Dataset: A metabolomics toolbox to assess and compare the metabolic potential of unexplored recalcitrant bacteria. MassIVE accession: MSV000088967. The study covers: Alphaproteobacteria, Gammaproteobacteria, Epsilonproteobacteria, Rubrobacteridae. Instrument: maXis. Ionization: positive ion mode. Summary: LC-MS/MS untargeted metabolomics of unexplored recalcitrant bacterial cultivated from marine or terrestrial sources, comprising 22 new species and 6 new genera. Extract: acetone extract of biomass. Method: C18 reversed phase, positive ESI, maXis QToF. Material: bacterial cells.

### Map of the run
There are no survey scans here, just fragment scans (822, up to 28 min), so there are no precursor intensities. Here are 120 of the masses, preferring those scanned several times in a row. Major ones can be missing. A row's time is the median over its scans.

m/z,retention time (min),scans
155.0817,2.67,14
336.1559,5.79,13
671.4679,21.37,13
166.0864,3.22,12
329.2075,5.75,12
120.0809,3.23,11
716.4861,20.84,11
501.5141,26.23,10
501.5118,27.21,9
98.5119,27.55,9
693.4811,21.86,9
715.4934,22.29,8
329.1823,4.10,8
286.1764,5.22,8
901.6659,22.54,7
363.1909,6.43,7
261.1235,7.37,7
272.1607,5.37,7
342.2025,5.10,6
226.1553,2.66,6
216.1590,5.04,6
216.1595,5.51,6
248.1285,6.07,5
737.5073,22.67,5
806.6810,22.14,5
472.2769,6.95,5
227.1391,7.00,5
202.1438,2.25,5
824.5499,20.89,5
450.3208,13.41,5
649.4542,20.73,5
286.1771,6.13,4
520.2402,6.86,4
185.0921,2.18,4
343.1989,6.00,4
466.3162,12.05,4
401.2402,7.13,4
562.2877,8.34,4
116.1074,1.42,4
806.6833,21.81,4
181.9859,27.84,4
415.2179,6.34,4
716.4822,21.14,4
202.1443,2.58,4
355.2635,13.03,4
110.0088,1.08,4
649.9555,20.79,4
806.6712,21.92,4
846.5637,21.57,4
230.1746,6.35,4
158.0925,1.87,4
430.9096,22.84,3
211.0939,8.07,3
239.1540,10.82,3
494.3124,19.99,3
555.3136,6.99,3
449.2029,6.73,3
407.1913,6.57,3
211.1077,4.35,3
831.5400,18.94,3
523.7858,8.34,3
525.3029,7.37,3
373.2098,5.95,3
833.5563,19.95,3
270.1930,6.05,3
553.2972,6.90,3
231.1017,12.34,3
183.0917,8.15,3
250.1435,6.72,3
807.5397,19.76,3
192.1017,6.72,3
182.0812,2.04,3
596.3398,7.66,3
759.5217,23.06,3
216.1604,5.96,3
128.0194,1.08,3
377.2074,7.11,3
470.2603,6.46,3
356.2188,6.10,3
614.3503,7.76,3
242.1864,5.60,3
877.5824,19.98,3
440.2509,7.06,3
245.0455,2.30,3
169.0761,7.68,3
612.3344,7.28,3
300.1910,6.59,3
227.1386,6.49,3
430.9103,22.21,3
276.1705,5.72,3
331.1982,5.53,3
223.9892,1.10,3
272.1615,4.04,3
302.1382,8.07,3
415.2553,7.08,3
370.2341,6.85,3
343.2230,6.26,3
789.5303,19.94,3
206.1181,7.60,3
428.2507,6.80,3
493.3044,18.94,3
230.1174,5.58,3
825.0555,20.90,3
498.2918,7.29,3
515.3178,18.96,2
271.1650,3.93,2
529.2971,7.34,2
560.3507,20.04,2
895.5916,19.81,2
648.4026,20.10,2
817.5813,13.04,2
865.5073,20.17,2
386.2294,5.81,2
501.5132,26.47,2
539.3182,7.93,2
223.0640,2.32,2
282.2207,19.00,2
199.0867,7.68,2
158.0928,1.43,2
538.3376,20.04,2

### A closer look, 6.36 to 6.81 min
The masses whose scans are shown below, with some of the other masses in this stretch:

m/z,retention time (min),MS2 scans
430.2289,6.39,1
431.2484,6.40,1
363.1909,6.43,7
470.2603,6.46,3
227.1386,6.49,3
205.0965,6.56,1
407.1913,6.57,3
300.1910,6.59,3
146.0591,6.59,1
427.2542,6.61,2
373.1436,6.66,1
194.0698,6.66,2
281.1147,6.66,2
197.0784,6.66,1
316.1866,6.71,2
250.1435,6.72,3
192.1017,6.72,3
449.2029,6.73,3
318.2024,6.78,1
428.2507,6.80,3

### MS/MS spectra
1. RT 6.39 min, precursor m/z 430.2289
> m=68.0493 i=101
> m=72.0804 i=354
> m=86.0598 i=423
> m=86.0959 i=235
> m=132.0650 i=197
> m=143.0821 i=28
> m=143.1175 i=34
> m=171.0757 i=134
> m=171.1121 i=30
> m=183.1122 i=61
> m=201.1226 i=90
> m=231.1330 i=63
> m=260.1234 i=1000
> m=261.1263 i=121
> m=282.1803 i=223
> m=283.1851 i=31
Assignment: Ion C18H32N5O7+, likely [M+H]+ of C18H31N5O7; structure open. Estimated probability 0.91. Class: Carboxylic acids and derivatives.
Chance of each structure for C18H31N5O7 [M+H]+:
CC(C)CC(NC(=O)CN)C(=O)N1CC(O)CC1C(=O)NCC(=O)NC(C)C(=O)O (in silico), p=8%
CCC(C)C(NC(=O)CN)C(=O)N1CC(O)CC1C(=O)NCC(=O)NC(C)C(=O)O (in silico), p=3%
something else, p=89%
Fragment ions:
282.1803 = C14H24N3O3+
260.1234 = C10H18N3O5+
231.1330 = C10H19N2O4+
201.1226 = C9H17N2O3+
183.1122 = C9H15N2O2+
171.0757 = C7H11N2O3+
132.0650 = C5H10NO3+
86.0959 = C5H12N+
86.0598 = C4H8NO+
72.0804 = C4H10N+
68.0493 = C4H6N+

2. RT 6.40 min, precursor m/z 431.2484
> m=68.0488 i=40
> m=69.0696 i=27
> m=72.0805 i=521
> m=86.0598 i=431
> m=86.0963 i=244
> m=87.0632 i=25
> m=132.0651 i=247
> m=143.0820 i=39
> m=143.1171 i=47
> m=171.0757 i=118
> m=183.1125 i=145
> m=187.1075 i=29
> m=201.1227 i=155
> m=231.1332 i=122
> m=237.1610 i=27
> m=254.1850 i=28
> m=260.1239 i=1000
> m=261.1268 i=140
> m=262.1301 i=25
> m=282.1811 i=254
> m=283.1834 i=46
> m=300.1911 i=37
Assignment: Ion C19H35N4O7+, likely [M+H]+ of C19H34N4O7; structure open. Estimated probability 0.98. Class: Carboxylic acids and derivatives.
Chance of each structure for C19H34N4O7 [M+H]+:
CCC(C)C(N)C(=O)NC(CO)C(=O)NC(C(=O)N1CC(O)CC1C(=O)O)C(C)C (in silico), p=20%
something else, p=80%
Fragment ions:
282.1811 = C14H24N3O3+
260.1239 = C10H18N3O5+
231.1332 = C10H19N2O4+
201.1227 = C9H17N2O3+
183.1125 = C9H15N2O2+
171.0757 = C7H11N2O3+
143.1171 = C7H15N2O+
132.0651 = C5H10NO3+
86.0963 = C5H12N+
86.0598 = C4H8NO+
72.0805 = C4H10N+
68.0488 = C4H6N+

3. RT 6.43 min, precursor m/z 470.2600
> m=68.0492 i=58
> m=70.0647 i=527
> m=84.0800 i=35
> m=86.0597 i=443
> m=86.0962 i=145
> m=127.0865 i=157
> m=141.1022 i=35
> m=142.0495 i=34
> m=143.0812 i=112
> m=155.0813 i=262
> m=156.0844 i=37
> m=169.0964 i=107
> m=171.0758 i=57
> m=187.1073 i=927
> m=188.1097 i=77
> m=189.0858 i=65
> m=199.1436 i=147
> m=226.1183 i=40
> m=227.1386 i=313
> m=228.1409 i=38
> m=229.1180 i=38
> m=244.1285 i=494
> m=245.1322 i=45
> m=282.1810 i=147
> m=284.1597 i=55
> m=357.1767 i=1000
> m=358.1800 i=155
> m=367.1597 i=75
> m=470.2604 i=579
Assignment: Ion C21H36N5O7+, likely [M+H]+ of C21H35N5O7; structure open. Estimated probability 0.79.
Fragment ions:
470.2604 = precursor
367.1597 = C16H23N4O6+
357.1767 = C15H25N4O6+
284.1597 = C13H22N3O4+
282.1810 = C14H24N3O3+
244.1285 = C10H18N3O4+
227.1386 = C11H19N2O3+
226.1183 = C10H16N3O3+
199.1436 = C10H19N2O2+
187.1073 = C8H15N2O3+
171.0758 = C7H11N2O3+
169.0964 = C8H13N2O2+
155.0813 = C7H11N2O2+
143.0812 = C6H11N2O2+
127.0865 = C6H11N2O+
86.0962 = C5H12N+
86.0597 = C4H8NO+
70.0647 = C4H8N+
68.0492 = C4H6N+

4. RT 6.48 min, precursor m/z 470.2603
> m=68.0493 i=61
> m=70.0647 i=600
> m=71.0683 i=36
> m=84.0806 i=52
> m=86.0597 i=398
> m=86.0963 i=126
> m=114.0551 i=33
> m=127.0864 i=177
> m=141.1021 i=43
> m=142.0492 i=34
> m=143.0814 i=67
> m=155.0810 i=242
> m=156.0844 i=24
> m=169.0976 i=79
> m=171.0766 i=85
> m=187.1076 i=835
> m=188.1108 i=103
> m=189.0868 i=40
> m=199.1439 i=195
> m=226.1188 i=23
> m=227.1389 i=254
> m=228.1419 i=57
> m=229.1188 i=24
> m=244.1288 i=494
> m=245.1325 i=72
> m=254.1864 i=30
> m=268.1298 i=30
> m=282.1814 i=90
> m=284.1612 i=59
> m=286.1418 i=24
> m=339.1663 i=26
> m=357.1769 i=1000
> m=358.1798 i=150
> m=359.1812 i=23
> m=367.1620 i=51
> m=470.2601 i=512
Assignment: Ion C21H36N5O7+, likely [M+H]+ of C21H35N5O7; structure open. Estimated probability 0.79.
Fragment ions:
470.2601 = precursor
367.1620 = C16H23N4O6+
357.1769 = C15H25N4O6+
284.1612 = C13H22N3O4+
282.1814 = C14H24N3O3+
244.1288 = C10H18N3O4+
227.1389 = C11H19N2O3+
199.1439 = C10H19N2O2+
189.0868 = C7H13N2O4+
187.1076 = C8H15N2O3+
171.0766 = C7H11N2O3+
169.0976 = C8H13N2O2+
155.0810 = C7H11N2O2+
143.0814 = C6H11N2O2+
141.1021 = C7H13N2O+
127.0864 = C6H11N2O+
86.0963 = C5H12N+
86.0597 = C4H8NO+
84.0806 = C5H10N+
70.0647 = C4H8N+
68.0493 = C4H6N+

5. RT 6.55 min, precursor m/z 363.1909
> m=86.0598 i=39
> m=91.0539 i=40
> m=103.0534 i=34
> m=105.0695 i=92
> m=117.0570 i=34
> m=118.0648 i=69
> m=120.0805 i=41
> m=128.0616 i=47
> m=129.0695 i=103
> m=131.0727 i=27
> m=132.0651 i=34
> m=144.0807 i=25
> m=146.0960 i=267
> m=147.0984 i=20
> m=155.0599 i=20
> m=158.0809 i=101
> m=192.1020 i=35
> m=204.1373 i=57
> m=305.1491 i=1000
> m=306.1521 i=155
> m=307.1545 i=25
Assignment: Ion C19H27N2O5+, likely [M+H]+ of C19H26N2O5; structure open. Estimated probability 0.99.
Fragment ions:
305.1491 = C16H21N2O4+ (C3H6O lost)
204.1373 = C13H18NO+
158.0809 = C7H12NO3+
146.0960 = C10H12N+
129.0695 = C10H9+
120.0805 = C8H10N+
118.0648 = C8H8N+
105.0695 = C8H9+
91.0539 = C7H7+

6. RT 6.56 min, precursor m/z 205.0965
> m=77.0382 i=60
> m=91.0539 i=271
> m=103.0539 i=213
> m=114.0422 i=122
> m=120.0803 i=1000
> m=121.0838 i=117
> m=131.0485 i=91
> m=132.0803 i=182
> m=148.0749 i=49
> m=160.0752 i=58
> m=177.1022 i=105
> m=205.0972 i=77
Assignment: Ion C11H13N2O2+, likely [M+H]+ of C11H12N2O2; structure open. Estimated probability 0.99.
Chance of each structure for C11H12N2O2 [M+H]+:
O=C1CNC(=O)C(Cc2ccccc2)N1, p=35%
something else, p=65%
Fragment ions:
205.0972 = precursor
177.1022 = C10H13N2O+ (CO lost)
160.0752 = C10H10NO+ (CH3NO lost)
148.0749 = C9H10NO+ (C2H3NO lost)
132.0803 = C9H10N+ (C2H3NO2 lost)
131.0485 = C9H7O+ (C2H6N2O lost)
120.0803 = C8H10N+ (C3H3NO2 lost)
103.0539 = C8H7+
91.0539 = C7H7+
77.0382 = C6H5+

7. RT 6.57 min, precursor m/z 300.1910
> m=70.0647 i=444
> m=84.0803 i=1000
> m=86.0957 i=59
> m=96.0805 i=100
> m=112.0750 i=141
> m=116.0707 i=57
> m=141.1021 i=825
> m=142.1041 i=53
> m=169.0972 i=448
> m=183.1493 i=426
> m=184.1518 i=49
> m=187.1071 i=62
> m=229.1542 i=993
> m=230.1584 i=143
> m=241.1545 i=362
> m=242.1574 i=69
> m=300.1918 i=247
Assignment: Ion C14H26N3O4+, likely [M+H]+ of C14H25N3O4; structure open. Estimated probability 0.89.
Fragment ions:
300.1918 = precursor
241.1545 = C12H21N2O3+ (C2H5NO lost)
229.1542 = C11H21N2O3+ (C3H5NO lost)
187.1071 = C8H15N2O3+
183.1493 = C10H19N2O+
169.0972 = C8H13N2O2+
141.1021 = C7H13N2O+
116.0707 = C5H10NO2+
112.0750 = C6H10NO+
96.0805 = C6H10N+
86.0957 = C5H12N+
84.0803 = C5H10N+
70.0647 = C4H8N+

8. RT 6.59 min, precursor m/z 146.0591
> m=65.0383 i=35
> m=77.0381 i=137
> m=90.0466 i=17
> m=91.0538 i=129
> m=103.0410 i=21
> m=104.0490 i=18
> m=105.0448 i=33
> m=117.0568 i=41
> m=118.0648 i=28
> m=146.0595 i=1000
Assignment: The ion is C9H8NO+. Estimated probability 1.00.
Fragment ions:
146.0595 = precursor
118.0648 = C8H8N+ (CO lost)
117.0568 = C8H7N+•
104.0490 = C7H6N+ (C2H2O lost)
103.0410 = C7H5N+•
91.0538 = C7H7+ (C2HNO lost)
90.0466 = C7H6+•
77.0381 = C6H5+ (C3H3NO lost)
65.0383 = C5H5+ (C4H3NO lost)

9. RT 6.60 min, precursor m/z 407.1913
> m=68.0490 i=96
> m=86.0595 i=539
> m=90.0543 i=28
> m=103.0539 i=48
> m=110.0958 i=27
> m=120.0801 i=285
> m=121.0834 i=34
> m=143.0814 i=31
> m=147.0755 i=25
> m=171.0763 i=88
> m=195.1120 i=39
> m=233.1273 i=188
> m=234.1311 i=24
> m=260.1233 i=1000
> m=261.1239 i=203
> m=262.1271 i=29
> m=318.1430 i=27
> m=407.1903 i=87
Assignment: Ion C19H27N4O6+, likely [M+H]+ of C19H26N4O6; structure open. Estimated probability 0.99.
Chance of each structure for C19H26N4O6 [M+H]+:
CC(NC(=O)CNC(=O)C1CC(O)CN1C(=O)C(N)Cc1ccccc1)C(=O)O (in silico), p=20%
something else, p=80%
Fragment ions:
407.1903 = precursor
260.1233 = C10H18N3O5+
233.1273 = C13H17N2O2+
171.0763 = C7H11N2O3+
120.0801 = C8H10N+
103.0539 = C8H7+
86.0595 = C4H8NO+
68.0490 = C4H6N+

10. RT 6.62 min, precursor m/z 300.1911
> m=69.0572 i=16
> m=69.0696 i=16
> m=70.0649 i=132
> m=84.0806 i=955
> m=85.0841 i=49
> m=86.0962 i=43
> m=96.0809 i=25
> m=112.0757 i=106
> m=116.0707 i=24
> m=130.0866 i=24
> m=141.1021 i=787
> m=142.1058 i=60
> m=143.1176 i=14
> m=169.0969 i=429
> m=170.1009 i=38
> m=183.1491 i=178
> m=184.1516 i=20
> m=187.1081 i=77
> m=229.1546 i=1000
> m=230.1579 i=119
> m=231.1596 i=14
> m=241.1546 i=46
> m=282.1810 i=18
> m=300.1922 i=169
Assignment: Ion C14H26N3O4+, likely [M+H]+ of C14H25N3O4; structure open. Estimated probability 0.89.
Fragment ions:
300.1922 = precursor
241.1546 = C12H21N2O3+ (C2H5NO lost)
229.1546 = C11H21N2O3+ (C3H5NO lost)
187.1081 = C8H15N2O3+
183.1491 = C10H19N2O+
169.0969 = C8H13N2O2+
141.1021 = C7H13N2O+
112.0757 = C6H10NO+
86.0962 = C5H12N+
84.0806 = C5H10N+
70.0649 = C4H8N+

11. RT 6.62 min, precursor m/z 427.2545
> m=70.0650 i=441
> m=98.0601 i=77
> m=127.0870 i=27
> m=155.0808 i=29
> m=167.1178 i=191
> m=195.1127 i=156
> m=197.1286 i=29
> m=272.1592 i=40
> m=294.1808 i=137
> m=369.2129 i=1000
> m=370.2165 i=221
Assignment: Fragments with one fitting formula: 70.0650 C4H8N+. Often a marker: 70.0650 (proline immonium); isomers are possible. Ranked ion formulas (unconfirmed): C20H35N4O6+, score 0.18.

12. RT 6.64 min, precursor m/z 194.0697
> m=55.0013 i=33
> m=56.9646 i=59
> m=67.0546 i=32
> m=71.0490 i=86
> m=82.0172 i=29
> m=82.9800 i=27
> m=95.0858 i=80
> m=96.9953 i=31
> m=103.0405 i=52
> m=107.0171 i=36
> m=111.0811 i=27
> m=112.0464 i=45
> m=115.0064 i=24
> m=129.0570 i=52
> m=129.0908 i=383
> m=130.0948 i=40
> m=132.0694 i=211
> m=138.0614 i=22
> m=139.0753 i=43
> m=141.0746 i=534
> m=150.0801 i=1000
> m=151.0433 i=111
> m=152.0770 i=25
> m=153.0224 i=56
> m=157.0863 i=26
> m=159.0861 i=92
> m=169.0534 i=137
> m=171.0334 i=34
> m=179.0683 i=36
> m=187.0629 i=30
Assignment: Losses from the precursor: CO2 to 150.0801.

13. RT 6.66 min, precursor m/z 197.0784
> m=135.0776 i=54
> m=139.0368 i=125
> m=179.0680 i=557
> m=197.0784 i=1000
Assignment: The ion is C8H14NaO4+. Estimated probability 0.95.
Fragment ions:
197.0784 = precursor
179.0680 = C8H12NaO3+ (H2O lost)
139.0368 = C5H8NaO3+ (C3H6O lost)
135.0776 = C7H12NaO+ (CH2O3 lost)

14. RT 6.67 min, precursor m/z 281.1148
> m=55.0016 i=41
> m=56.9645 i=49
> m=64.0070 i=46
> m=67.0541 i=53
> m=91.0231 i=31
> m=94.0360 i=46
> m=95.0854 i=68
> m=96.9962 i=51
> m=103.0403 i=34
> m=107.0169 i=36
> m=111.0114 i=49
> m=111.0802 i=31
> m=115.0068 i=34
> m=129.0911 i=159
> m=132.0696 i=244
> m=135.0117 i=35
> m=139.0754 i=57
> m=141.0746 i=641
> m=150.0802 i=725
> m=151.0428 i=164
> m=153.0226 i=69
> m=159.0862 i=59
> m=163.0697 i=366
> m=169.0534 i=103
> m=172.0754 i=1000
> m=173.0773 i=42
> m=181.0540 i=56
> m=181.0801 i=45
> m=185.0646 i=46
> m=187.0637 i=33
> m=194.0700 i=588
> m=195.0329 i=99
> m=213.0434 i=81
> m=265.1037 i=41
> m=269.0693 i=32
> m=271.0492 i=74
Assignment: Fragments with one fitting formula: 129.0911 C7H13O2+, 95.0854 C7H11+, 67.0541 C5H7+.

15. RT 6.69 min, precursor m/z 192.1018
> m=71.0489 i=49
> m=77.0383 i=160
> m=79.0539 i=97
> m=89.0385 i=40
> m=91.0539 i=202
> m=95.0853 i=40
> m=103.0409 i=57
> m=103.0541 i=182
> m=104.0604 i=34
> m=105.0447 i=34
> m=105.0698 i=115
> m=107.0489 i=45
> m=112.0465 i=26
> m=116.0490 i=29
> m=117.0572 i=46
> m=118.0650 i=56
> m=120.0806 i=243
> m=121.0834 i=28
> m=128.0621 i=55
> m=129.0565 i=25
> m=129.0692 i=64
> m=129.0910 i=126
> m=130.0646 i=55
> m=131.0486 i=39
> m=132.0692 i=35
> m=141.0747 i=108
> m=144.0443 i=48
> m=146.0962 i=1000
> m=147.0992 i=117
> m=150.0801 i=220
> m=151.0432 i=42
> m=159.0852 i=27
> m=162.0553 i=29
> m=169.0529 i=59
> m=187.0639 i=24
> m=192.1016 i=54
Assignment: The ion is C11H14NO2+. Estimated probability 0.99.
Fragment ions:
192.1016 = precursor
146.0962 = C10H12N+ (CH2O2 lost)
144.0443 = C9H6NO+
130.0646 = C9H8N+ (C2H6O2 lost)
129.0692 = C10H9+ (CH5NO2 lost)
120.0806 = C8H10N+ (C3H4O2 lost)
118.0650 = C8H8N+ (C3H6O2 lost)
107.0489 = C7H7O+ (C4H7NO lost)
105.0698 = C8H9+ (C3H5NO2 lost)
103.0541 = C8H7+ (C3H7NO2 lost)
91.0539 = C7H7+
79.0539 = C6H7+
77.0383 = C6H5+
71.0489 = C4H7O+

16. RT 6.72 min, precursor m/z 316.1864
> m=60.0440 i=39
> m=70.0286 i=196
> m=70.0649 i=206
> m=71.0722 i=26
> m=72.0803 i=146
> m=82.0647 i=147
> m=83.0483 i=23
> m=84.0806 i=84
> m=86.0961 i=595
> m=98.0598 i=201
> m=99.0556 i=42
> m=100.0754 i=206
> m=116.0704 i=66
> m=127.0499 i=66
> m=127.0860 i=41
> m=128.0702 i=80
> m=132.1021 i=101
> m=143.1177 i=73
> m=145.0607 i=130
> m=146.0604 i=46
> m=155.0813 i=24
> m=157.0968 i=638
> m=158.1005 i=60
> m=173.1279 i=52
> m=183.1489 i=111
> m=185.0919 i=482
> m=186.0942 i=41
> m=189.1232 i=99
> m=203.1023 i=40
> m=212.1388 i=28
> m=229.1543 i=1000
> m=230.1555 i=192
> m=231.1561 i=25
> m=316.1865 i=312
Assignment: Ion C14H26N3O5+, likely [M+H]+ of C14H25N3O5; structure open. Estimated probability 0.97.
Fragment ions:
316.1865 = precursor
229.1543 = C11H21N2O3+ (C3H5NO2 lost)
203.1023 = C8H15N2O4+
189.1232 = C8H17N2O3+
185.0919 = C8H13N2O3+
183.1489 = C10H19N2O+
173.1279 = C8H17N2O2+
157.0968 = C7H13N2O2+
146.0604 = C9H8NO+
145.0607 = C5H9N2O3+
143.1177 = C7H15N2O+
132.1021 = C6H14NO2+
128.0702 = C6H10NO2+
127.0860 = C6H11N2O+
127.0499 = C5H7N2O2+
116.0704 = C5H10NO2+
100.0754 = C5H10NO+
99.0556 = C4H7N2O+
98.0598 = C5H8NO+
86.0961 = C5H12N+
84.0806 = C5H10N+
82.0647 = C5H8N+
72.0803 = C4H10N+
70.0649 = C4H8N+
70.0286 = C3H4NO+

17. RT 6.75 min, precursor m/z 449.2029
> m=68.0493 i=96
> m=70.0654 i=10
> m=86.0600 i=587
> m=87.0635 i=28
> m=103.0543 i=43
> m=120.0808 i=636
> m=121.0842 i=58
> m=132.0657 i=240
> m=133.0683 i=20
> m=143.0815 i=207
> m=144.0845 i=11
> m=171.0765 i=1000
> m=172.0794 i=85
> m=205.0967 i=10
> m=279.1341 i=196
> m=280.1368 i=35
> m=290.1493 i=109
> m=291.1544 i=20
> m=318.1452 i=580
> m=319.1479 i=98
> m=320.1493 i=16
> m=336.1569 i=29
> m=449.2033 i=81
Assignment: Ion C21H29N4O7+, likely [M+H]+ of C21H28N4O7; structure open. Estimated probability 0.99.
Fragment ions:
449.2033 = precursor
318.1452 = C16H20N3O4+
290.1493 = C15H20N3O3+
279.1341 = C14H19N2O4+
171.0765 = C7H11N2O3+
143.0815 = C6H11N2O2+
132.0657 = C5H10NO3+
120.0808 = C8H10N+
103.0543 = C8H7+
86.0600 = C4H8NO+
68.0493 = C4H6N+

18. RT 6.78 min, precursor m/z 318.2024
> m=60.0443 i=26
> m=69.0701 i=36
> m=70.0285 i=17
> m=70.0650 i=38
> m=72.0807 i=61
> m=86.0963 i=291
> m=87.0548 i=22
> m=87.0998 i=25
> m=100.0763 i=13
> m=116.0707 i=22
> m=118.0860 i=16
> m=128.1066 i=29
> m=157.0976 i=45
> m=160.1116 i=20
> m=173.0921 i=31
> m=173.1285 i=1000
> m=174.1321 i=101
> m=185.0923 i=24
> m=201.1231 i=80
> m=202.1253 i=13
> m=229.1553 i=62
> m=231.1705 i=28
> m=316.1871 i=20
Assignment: Ion C14H28N3O5+, likely [M+H]+ of C14H27N3O5; structure open. Estimated probability 0.98.
Chance of each structure for C14H27N3O5 [M+H]+:
Ser-Ile-Val, CCC(C)C(NC(=O)C(N)CO)C(=O)NC(C(=O)O)C(C)C, p=35%
Ser-Leu-Val, CC(C)CC(NC(=O)C(N)CO)C(=O)NC(C(=O)O)C(C)C, p=11%
something else, p=54%
Fragment ions:
229.1553 = C11H21N2O3+ (C3H7NO2 lost)
201.1231 = C9H17N2O3+
173.1285 = C8H17N2O2+
157.0976 = C7H13N2O2+
86.0963 = C5H12N+
72.0807 = C4H10N+

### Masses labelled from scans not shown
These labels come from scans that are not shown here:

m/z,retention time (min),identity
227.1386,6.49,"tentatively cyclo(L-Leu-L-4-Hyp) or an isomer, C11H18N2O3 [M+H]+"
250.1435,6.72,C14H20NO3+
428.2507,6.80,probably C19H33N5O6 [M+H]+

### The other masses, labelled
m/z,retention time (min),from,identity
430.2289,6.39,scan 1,probably C18H31N5O7 [M+H]+
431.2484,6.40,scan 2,probably C19H34N4O7 [M+H]+
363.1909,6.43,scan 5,probably C19H26N2O5 [M+H]+
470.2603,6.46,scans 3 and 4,probably C21H35N5O7 [M+H]+
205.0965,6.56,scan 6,probably C11H12N2O2 [M+H]+
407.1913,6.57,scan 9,probably C19H26N4O6 [M+H]+
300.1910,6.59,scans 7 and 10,probably C14H25N3O4 [M+H]+
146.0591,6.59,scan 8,C9H8NO+
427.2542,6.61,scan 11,unlabelled
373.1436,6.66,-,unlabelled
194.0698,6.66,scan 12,unlabelled
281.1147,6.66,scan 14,unlabelled
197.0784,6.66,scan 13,C8H14NaO4+
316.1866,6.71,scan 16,probably C14H25N3O5 [M+H]+
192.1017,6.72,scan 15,C11H14NO2+
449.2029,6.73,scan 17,probably C21H28N4O7 [M+H]+
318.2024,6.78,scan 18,probably C14H27N3O5 [M+H]+